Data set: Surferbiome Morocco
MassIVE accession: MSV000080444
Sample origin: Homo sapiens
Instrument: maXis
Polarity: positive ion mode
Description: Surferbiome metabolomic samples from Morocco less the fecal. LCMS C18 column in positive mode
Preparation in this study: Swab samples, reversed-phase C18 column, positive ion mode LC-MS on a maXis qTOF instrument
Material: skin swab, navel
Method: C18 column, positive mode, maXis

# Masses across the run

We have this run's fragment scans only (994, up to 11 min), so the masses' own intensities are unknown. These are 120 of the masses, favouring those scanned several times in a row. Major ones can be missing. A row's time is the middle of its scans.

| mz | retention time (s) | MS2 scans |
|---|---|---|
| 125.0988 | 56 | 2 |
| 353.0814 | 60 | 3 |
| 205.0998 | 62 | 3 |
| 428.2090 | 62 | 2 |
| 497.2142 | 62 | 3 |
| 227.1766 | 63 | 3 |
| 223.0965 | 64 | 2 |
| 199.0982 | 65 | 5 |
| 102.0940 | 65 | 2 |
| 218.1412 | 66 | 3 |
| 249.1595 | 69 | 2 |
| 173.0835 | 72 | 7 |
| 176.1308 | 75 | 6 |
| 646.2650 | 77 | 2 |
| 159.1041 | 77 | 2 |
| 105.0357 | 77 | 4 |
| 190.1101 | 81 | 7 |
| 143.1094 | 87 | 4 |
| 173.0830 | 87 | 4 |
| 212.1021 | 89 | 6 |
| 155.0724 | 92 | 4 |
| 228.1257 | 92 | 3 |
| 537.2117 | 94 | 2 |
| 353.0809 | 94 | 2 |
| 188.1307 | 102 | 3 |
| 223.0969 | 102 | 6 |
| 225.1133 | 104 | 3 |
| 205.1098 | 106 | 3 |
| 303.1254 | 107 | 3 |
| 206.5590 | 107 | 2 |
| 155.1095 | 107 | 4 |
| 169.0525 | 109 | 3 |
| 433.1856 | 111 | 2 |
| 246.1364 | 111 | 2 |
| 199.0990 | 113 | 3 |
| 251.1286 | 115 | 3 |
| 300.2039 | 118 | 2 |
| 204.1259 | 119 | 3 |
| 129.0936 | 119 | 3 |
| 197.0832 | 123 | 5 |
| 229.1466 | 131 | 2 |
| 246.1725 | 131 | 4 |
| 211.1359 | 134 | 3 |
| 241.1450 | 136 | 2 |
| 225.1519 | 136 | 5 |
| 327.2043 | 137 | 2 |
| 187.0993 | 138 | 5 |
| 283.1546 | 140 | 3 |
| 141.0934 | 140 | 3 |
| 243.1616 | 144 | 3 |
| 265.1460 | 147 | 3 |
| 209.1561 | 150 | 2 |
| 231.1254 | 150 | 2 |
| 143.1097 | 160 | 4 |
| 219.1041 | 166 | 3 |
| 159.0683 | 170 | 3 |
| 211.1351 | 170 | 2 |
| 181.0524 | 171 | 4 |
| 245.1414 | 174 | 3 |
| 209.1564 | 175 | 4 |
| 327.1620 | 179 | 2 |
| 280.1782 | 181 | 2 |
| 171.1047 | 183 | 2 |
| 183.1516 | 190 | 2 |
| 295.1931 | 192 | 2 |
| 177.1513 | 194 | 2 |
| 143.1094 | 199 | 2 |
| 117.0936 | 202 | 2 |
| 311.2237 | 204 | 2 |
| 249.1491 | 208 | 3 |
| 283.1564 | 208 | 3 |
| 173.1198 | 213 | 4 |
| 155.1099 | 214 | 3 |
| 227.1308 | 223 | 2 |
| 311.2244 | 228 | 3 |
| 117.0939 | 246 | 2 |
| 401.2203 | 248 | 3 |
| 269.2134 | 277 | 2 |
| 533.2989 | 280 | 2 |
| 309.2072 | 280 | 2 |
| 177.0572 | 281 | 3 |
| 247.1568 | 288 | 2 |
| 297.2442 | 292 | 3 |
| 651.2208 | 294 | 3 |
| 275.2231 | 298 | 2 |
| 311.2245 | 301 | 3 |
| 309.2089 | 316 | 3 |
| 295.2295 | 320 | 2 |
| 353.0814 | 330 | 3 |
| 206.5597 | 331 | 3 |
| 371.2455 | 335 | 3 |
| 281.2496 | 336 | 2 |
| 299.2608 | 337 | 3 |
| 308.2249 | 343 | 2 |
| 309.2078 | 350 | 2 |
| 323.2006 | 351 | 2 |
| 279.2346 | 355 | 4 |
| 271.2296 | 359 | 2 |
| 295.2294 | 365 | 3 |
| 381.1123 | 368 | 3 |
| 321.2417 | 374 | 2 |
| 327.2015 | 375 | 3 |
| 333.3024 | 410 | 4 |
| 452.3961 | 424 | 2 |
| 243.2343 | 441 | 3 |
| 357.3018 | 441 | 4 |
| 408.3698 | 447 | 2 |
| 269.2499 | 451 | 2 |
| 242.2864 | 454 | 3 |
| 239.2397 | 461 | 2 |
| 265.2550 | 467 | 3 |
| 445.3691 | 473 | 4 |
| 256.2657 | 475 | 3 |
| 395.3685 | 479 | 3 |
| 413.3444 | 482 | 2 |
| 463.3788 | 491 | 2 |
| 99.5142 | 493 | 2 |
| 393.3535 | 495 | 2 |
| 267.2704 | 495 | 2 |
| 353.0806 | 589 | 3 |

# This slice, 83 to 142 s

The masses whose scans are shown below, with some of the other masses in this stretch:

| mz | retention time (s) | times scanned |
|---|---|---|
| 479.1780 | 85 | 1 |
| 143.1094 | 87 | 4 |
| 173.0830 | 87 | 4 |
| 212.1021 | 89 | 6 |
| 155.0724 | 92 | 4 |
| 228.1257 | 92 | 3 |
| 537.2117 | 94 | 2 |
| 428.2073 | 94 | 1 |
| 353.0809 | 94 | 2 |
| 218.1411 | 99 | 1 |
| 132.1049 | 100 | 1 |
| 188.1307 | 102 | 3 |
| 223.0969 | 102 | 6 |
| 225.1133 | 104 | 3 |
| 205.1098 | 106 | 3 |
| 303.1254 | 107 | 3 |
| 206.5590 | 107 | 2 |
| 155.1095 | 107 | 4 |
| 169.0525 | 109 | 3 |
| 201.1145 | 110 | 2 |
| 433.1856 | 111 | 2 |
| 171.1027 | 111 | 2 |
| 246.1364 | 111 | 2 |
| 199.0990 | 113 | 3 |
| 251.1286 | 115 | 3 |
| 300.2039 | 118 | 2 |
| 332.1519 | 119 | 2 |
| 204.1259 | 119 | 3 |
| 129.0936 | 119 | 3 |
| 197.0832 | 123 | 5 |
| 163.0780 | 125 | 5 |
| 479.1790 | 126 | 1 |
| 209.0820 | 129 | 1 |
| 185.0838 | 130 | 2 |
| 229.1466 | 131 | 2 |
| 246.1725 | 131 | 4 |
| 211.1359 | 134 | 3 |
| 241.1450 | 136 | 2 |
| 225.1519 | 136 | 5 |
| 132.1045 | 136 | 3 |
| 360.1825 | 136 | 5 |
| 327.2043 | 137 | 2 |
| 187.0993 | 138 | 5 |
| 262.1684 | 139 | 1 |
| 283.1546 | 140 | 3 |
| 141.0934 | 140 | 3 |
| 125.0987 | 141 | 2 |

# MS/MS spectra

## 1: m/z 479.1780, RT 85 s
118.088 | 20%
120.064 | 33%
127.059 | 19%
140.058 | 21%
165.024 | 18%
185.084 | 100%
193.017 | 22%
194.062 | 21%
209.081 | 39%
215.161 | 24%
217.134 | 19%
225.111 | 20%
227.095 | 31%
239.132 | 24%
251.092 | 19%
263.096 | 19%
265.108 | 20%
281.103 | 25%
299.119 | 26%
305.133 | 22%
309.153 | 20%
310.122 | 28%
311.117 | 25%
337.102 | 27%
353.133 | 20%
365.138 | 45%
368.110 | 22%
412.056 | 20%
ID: Tentative composition C20H31O13+. This ion alone may not settle the call.

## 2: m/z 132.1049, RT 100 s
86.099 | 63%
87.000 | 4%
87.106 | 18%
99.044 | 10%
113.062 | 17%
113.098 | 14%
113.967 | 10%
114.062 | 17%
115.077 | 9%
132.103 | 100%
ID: Losses from the precursor: CH2O2 to 86.099. Formula: undetermined. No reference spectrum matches.

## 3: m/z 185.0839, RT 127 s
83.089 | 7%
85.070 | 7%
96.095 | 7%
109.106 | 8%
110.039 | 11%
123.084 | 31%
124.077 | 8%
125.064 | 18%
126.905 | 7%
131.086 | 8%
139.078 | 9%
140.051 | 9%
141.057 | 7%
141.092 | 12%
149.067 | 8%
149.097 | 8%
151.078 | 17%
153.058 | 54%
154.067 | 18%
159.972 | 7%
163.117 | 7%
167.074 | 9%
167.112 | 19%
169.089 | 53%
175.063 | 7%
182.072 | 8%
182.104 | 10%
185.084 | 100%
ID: Losses from the precursor: H2O to 167.074, CH4O to 153.058, CH2O2 to 139.078, C2H4O2 to 125.064. The ion is C9H13O4+. A better scan would help confirm this. Much of the strong signal is not assigned to this ion.

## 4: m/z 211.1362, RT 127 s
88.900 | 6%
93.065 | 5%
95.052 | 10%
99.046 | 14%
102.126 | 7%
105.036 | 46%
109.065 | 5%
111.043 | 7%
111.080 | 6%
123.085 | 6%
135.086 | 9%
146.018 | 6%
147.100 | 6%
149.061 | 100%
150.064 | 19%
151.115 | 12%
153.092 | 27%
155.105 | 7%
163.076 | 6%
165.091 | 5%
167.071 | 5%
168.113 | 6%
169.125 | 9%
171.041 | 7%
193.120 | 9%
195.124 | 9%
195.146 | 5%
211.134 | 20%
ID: Losses from the precursor: C2H4O2 to 151.115. Ion C12H19O3+, likely [M+H]+ of C12H18O3; structure open. A better scan would help confirm this. Estimated probability 0.77.
Ranked candidates for C12H18O3 [M+H]+: CC(=O)C=CC1C2(C)CC(O)CC1(C)O2: 10% | not listed: 90%

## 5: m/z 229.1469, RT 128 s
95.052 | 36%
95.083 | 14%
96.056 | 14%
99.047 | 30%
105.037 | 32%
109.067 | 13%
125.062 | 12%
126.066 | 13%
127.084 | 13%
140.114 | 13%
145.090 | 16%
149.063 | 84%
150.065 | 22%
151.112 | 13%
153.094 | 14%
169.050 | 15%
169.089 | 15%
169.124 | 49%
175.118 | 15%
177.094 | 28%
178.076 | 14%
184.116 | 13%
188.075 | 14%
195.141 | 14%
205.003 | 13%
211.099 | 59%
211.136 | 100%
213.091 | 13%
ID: Losses from the precursor: H2O to 211.136. The ion is C12H21O4+. A better scan would help confirm this.

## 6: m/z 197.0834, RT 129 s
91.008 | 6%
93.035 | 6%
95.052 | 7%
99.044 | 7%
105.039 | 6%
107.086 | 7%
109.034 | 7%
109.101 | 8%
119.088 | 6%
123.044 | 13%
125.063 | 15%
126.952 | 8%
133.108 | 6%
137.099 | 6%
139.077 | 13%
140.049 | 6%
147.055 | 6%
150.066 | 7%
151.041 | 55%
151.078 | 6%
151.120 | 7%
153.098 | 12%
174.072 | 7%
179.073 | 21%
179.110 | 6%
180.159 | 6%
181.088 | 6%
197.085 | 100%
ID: Losses from the precursor: H2O to 179.073, CH2O2 to 151.078, C2H6O to 151.041. By mass alone: 137.099 C9H13O+. Formula candidates: C10H13O4+, score 0.78. If right, neutral C10H12O4, [M+H]+. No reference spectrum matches.

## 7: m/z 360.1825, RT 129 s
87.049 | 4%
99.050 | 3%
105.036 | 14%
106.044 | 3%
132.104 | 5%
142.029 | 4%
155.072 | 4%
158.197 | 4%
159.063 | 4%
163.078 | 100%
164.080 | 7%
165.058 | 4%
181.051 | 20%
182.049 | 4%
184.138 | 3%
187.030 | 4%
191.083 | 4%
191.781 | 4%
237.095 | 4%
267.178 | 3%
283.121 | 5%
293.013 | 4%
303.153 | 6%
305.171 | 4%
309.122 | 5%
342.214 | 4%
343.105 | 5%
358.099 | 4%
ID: Tentative composition C20H26NO5+. Estimated probability 0.87.

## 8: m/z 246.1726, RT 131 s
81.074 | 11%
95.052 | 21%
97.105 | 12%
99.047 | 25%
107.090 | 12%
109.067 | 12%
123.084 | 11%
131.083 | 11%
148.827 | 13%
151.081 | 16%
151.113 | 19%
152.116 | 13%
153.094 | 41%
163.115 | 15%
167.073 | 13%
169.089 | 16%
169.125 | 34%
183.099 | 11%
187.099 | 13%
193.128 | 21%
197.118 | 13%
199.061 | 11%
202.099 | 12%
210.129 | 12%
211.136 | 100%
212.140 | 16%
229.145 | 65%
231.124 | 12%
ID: Losses from the precursor: NH3 to 229.145, H2O + NH3 to 211.136, C3H9N to 187.099. Tentative composition C12H24NO4+.

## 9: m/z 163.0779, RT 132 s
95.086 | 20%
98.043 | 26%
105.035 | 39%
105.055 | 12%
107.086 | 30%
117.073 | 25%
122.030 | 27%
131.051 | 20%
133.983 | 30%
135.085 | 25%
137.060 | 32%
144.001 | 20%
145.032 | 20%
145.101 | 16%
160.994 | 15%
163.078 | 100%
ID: Losses from the precursor: CH4O to 131.051, CH2O2 to 117.073. Tentative composition C10H11O2+. A better scan would help confirm this.

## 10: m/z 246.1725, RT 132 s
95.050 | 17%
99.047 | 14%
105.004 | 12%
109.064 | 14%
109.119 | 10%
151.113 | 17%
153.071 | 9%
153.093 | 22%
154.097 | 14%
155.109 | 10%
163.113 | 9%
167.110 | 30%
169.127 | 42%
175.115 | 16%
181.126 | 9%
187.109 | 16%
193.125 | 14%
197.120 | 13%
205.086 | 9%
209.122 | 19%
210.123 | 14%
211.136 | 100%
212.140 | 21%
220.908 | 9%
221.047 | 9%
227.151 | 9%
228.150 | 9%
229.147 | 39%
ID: Losses from the precursor: NH3 to 229.147, H2O + NH3 to 211.136, C3H9NO2 to 155.109. Tentative composition C12H24NO4+. Estimated probability 0.84.

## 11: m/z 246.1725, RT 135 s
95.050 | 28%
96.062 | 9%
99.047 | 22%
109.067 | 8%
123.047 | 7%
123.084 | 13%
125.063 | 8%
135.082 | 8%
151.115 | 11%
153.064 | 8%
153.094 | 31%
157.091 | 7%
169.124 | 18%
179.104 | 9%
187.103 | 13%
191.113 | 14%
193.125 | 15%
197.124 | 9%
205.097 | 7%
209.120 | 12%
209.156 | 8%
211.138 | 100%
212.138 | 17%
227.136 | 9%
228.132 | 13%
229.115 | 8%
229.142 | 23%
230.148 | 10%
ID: The ion is C12H24NO4+. A better scan would help confirm this.

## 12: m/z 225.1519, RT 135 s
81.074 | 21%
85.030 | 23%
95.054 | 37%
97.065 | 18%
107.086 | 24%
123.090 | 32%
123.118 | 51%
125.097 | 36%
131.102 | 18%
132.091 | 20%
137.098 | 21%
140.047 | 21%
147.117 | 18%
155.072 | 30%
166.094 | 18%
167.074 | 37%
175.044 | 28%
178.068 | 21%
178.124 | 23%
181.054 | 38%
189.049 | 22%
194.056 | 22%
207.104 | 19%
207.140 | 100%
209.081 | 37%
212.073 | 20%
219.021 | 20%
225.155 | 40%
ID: Tentative composition C13H21O3+. Much of the strong signal is not assigned to this ion.

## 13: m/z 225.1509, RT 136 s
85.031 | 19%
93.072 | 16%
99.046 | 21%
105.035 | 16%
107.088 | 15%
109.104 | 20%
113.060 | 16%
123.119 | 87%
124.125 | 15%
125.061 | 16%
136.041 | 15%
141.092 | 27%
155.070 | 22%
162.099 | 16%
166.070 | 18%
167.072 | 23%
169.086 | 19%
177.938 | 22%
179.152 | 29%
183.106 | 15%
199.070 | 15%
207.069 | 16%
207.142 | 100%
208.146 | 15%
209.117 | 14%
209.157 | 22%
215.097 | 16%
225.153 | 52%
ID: Losses from the precursor: H2O to 207.142. Tentative composition C13H21O3+.

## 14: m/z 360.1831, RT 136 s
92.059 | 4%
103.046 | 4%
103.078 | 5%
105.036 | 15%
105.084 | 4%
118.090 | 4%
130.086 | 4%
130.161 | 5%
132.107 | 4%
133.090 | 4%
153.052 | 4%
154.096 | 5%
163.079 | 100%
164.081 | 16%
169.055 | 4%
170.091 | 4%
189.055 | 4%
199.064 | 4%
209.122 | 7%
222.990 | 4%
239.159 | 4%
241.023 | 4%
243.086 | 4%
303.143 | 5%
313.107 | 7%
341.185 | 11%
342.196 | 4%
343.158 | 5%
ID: Tentative composition C20H26NO5+. Much of the strong signal is not assigned to this ion.

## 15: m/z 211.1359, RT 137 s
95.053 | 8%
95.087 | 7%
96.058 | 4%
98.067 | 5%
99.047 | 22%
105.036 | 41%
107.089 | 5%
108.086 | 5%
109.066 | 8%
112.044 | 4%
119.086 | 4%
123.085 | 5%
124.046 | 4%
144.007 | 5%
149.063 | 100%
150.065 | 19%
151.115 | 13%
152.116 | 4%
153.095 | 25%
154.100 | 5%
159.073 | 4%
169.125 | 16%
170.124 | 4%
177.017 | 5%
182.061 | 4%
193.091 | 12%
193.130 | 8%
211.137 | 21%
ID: Losses from the precursor: C2H2O to 169.125, C2H4O2 to 151.115. Ion C12H19O3+, likely [M+H]+ of C12H18O3; structure open. A better scan would help confirm this. Estimated probability 0.78.
Ranked candidates for C12H18O3 [M+H]+: CC(=O)C=CC1C2(C)CC(O)CC1(C)O2: 10% | not listed: 90%

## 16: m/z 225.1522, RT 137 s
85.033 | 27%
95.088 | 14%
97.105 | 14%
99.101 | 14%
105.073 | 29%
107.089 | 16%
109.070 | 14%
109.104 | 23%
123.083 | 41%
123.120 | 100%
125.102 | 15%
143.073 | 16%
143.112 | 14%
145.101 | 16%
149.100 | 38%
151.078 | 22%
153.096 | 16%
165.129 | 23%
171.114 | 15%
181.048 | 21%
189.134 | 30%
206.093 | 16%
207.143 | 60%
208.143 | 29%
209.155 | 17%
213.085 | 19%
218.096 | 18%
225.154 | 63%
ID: Losses from the precursor: H2O to 207.143. By mass alone: 123.120 C9H15+, 123.083 C8H11O+, 109.104 C8H13+, 95.088 C7H11+. Formula: undetermined. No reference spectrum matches.

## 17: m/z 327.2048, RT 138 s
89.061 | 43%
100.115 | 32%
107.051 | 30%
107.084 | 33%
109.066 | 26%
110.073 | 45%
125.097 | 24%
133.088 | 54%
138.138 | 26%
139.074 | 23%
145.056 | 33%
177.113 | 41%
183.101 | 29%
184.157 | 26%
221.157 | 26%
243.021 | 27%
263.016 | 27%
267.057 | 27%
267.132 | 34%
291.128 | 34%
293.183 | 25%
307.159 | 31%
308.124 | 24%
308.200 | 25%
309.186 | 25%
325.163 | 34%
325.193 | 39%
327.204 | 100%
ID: Tentative composition C14H31O8+. A better scan would help confirm this. Much of the strong signal is not assigned to this ion.

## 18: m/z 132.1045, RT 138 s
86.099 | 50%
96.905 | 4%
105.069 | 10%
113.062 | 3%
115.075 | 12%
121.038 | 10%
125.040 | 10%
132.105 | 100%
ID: Losses from the precursor: CH2O2 to 86.099. By mass alone: 86.099 C5H12N+. Often a marker: 86.099 (leucine or isoleucine immonium); isomers are possible. Formula: undetermined. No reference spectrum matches.

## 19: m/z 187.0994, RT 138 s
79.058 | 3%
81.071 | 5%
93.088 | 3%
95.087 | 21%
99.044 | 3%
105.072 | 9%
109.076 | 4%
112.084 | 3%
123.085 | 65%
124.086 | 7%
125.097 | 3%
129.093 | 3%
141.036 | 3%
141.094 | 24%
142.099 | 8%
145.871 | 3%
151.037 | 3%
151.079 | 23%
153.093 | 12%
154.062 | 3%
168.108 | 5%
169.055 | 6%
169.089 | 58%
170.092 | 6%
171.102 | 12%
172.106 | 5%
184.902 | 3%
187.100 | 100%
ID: Losses from the precursor: H2O to 169.089, 2 H2O to 151.079, CH2O2 to 141.094. The ion is C9H15O4+. A better scan would help confirm this.

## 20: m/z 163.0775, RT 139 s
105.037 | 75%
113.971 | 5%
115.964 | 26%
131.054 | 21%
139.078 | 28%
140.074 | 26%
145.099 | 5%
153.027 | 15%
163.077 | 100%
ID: Tentative composition C10H11O2+. A better scan would help confirm this. Much of the strong signal is not assigned to this ion.

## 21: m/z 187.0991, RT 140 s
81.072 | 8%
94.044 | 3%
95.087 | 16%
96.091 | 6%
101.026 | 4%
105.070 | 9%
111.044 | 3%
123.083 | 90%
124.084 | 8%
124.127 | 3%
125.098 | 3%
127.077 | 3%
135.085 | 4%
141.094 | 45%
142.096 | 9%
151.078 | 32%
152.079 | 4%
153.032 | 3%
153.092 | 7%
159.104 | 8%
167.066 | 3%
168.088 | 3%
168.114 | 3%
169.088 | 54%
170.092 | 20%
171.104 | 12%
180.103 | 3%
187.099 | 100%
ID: Losses from the precursor: H2O to 169.088, 2 H2O to 151.078, CH2O2 to 141.094, CH2O2 + H2O to 123.083. Ion C9H15O4+, likely [M+H]+ of C9H14O4; structure open.

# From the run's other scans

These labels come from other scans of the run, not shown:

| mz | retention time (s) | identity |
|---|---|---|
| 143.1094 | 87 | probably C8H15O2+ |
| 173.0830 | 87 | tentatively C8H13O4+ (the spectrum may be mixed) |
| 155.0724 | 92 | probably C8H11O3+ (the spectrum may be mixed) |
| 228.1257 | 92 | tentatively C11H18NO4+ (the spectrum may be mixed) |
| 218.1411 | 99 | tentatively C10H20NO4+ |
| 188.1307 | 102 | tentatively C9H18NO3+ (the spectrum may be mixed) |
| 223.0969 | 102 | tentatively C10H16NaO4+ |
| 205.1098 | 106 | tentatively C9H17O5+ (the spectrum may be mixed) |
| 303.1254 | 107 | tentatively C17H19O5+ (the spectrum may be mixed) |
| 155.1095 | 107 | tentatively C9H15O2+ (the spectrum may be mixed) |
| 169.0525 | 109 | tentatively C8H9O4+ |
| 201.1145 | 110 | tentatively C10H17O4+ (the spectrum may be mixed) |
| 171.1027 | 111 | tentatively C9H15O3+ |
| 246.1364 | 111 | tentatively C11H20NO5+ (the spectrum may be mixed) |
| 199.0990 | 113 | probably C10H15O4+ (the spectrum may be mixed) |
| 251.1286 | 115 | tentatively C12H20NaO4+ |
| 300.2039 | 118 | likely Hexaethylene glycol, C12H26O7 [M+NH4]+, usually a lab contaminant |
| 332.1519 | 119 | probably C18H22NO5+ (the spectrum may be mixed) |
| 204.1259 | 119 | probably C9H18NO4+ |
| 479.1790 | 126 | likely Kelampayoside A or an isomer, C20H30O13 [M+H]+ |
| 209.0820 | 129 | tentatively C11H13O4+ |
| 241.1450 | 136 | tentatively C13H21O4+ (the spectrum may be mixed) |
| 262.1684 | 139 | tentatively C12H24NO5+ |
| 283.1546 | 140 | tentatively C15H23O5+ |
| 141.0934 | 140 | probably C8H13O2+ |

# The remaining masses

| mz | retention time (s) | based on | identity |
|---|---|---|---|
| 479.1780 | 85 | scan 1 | tentatively C20H31O13+ |
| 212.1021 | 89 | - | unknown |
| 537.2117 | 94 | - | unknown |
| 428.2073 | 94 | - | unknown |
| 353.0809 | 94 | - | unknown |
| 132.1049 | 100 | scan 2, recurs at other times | unknown (perhaps background, or a peak's tail) |
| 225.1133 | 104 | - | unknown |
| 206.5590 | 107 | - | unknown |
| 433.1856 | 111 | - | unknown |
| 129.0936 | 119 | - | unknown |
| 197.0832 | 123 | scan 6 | unknown |
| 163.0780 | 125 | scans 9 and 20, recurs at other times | tentatively C10H11O2+ (perhaps background, or a peak's tail) |
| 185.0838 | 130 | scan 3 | probably C9H13O4+ (the spectrum may be mixed) |
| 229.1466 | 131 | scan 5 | probably C12H21O4+ |
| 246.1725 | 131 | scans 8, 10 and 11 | tentatively C12H24NO4+ |
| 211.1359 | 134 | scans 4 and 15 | probably C12H18O3 [M+H]+ |
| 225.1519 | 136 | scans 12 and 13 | tentatively C13H21O3+ (the spectrum may be mixed) |
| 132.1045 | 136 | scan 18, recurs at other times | unknown (perhaps background, or a peak's tail) |
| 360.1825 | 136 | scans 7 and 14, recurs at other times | tentatively C20H26NO5+ (perhaps background, or a peak's tail) |
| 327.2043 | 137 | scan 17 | tentatively C14H31O8+ (the spectrum may be mixed) |
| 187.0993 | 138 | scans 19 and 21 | probably C9H14O4 [M+H]+ |
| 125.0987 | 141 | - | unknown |